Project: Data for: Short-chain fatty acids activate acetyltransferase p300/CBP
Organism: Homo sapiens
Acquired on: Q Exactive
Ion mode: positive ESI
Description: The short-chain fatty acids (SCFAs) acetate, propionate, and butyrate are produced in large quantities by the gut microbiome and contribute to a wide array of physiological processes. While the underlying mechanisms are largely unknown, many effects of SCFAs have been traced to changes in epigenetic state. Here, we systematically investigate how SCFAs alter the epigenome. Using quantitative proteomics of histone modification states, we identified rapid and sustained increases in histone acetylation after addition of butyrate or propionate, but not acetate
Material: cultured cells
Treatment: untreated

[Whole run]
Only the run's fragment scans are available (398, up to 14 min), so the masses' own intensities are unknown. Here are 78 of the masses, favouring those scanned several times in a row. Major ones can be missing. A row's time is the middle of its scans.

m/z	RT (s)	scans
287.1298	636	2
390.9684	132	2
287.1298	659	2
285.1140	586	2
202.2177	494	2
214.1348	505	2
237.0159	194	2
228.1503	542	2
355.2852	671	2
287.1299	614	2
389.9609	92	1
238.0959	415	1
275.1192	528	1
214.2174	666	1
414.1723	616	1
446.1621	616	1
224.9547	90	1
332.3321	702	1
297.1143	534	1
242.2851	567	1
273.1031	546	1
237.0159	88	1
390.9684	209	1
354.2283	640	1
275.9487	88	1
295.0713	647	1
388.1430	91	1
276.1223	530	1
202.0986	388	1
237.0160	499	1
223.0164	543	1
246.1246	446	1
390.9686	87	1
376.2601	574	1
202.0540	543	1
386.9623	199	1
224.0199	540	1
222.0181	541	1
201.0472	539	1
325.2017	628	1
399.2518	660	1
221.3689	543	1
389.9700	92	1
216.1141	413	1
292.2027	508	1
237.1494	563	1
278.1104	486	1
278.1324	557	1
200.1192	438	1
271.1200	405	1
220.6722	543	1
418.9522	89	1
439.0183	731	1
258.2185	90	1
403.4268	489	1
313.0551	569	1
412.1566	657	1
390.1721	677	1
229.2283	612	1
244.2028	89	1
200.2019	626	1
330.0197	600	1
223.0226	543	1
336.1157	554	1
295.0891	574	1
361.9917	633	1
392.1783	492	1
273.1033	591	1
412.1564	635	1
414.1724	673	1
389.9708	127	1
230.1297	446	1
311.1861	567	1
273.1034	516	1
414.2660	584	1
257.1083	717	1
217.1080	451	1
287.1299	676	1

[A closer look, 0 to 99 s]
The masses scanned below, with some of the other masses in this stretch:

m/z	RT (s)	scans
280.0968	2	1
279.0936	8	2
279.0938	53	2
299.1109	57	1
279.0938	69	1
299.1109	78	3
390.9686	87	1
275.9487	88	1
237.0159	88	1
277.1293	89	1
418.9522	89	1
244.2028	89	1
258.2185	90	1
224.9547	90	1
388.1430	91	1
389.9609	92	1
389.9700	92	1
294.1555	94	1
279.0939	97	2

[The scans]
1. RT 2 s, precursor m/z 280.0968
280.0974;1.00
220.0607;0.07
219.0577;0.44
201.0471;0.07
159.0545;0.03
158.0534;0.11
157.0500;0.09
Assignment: Tentative composition C18H16OP+. The selected precursor is its M+1 isotope peak.

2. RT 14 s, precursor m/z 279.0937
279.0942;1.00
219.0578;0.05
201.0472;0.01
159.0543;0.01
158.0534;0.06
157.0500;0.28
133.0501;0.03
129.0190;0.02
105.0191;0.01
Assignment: Tentative composition C18H16OP+.

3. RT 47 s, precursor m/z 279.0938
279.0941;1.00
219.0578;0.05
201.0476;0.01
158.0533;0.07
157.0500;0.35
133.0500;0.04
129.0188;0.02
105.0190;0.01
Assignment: Tentative composition C18H16OP+.

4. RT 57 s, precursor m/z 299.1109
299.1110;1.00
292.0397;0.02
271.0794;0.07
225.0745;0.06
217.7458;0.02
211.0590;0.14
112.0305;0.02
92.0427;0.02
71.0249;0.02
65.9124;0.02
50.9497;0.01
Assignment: Mass differences fit C2H4 to 271.0794. [M+Na]+ of C12H20O7, probably Triethyl citrate, CCOC(=O)CC(O)(CC(=O)OCC)C(=O)OCC. (p = 0.90). Likely class: Carboxylic acids and derivatives.
Candidates for C12H20O7 [M+Na]+, with the chance of each:
Triethyl citrate, CCOC(=O)CC(O)(CC(=O)OCC)C(=O)OCC: 0.90
something else: 0.10

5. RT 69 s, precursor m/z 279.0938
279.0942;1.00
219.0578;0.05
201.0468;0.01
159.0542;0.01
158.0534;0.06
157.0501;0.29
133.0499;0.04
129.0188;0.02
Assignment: Tentative composition C18H16OP+.

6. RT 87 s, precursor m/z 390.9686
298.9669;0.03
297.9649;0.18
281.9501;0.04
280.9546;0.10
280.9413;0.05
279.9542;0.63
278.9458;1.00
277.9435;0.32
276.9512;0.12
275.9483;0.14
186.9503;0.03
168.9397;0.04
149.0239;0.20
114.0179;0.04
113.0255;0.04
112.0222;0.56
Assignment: Reads as inorganic or metal-containing ion. (p = 0.80)

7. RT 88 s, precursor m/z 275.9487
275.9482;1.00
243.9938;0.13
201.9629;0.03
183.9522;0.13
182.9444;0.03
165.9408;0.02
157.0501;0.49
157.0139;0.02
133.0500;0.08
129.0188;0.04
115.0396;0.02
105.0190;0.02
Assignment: No formula scored well. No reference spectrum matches.

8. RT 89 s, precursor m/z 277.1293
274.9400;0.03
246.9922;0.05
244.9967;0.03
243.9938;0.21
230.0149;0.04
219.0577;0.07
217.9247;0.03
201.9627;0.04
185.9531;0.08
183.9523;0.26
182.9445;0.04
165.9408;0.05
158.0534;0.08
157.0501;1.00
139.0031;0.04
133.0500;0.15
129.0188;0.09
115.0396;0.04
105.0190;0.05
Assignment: Likely Triethyl citrate, CCOC(=O)CC(O)(CC(=O)OCC)C(=O)OCC or a close isomer (C12H20O7, [M+H]+). (p = 0.74).
Candidates for C12H20O7 [M+H]+, with the chance of each:
Triethyl citrate, CCOC(=O)CC(O)(CC(=O)OCC)C(=O)OCC: 0.37
something else: 0.63

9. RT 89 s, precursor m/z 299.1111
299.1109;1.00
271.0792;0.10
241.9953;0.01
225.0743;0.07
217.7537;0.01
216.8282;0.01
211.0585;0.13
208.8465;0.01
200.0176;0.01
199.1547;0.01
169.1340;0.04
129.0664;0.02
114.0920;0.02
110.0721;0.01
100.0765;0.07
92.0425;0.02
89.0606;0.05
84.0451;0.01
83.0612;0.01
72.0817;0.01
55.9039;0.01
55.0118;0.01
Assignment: Mass differences fit C2H4 to 271.0792. Likely Triethyl citrate, CCOC(=O)CC(O)(CC(=O)OCC)C(=O)OCC or a close isomer (C12H20O7, [M+Na]+). (p = 0.78). Likely class: Carboxylic acids and derivatives.
Candidates for C12H20O7 [M+Na]+, with the chance of each:
Triethyl citrate, CCOC(=O)CC(O)(CC(=O)OCC)C(=O)OCC: 0.35
CCOC(=O)C(O)C1CCC(C(O)C(=O)OCC)O1: 0.04
something else: 0.61

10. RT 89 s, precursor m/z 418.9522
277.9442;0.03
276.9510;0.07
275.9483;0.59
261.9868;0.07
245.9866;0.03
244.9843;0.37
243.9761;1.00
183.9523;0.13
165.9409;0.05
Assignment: Reads as inorganic or metal-containing ion. (p = 0.80)

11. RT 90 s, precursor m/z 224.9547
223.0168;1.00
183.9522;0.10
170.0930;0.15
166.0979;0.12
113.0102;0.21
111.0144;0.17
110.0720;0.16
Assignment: No formula scored well. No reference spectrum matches.

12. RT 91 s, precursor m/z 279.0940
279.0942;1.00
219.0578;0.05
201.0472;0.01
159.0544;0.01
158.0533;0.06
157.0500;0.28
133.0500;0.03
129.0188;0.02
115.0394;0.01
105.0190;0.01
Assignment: Tentative composition C18H16OP+.

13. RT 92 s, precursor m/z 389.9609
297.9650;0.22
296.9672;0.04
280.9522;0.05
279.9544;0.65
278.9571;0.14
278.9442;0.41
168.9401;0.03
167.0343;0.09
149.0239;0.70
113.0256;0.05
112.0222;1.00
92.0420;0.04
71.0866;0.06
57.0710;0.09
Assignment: Reads as inorganic or metal-containing ion. A better scan would help confirm this. (p = 0.78)

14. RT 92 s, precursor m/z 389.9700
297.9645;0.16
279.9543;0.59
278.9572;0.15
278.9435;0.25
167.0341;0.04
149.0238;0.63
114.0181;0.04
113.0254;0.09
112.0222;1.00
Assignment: Reads as inorganic or metal-containing ion. A better scan would help confirm this. (p = 0.78)

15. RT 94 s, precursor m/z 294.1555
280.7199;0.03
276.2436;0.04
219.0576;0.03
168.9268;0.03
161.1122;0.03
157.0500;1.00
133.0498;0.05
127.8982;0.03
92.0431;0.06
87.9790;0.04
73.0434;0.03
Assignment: [M+NH4]+ of C12H20O7, probably Triethyl citrate, CCOC(=O)CC(O)(CC(=O)OCC)C(=O)OCC. (p = 0.83). Likely class: Carboxylic acids and derivatives.
Candidates for C12H20O7 [M+NH4]+, with the chance of each:
Triethyl citrate, CCOC(=O)CC(O)(CC(=O)OCC)C(=O)OCC: 0.83
something else: 0.17

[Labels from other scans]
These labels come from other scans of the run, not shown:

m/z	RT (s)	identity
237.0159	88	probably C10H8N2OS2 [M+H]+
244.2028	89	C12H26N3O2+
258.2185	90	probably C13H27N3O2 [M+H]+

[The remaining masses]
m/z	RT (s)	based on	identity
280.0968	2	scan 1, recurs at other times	perhaps an isotope peak of C18H16OP+ (perhaps background, or a peak's tail)
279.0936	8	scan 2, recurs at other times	tentatively C18H16OP+ (perhaps background, or a peak's tail)
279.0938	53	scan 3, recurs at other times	tentatively C18H16OP+ (perhaps background, or a peak's tail)
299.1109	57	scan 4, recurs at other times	likely Triethyl citrate, C12H20O7 [M+Na]+, usually a lab contaminant (perhaps background, or a peak's tail)
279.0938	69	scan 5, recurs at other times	tentatively C18H16OP+ (perhaps background, or a peak's tail)
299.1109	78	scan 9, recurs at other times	likely Triethyl citrate or an isomer, C12H20O7 [M+Na]+, usually a lab contaminant (perhaps background, or a peak's tail)
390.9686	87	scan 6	probably an inorganic or metal-containing ion
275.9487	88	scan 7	no label
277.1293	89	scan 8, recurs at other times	likely Triethyl citrate or an isomer, C12H20O7 [M+H]+, usually a lab contaminant (perhaps background, or a peak's tail)
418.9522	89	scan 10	probably an inorganic or metal-containing ion
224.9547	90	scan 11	no label
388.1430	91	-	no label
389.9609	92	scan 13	probably an inorganic or metal-containing ion
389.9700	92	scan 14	probably an inorganic or metal-containing ion
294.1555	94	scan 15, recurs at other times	likely Triethyl citrate, C12H20O7 [M+NH4]+, usually a lab contaminant (perhaps background, or a peak's tail)
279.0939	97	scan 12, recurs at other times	tentatively C18H16OP+ (perhaps background, or a peak's tail)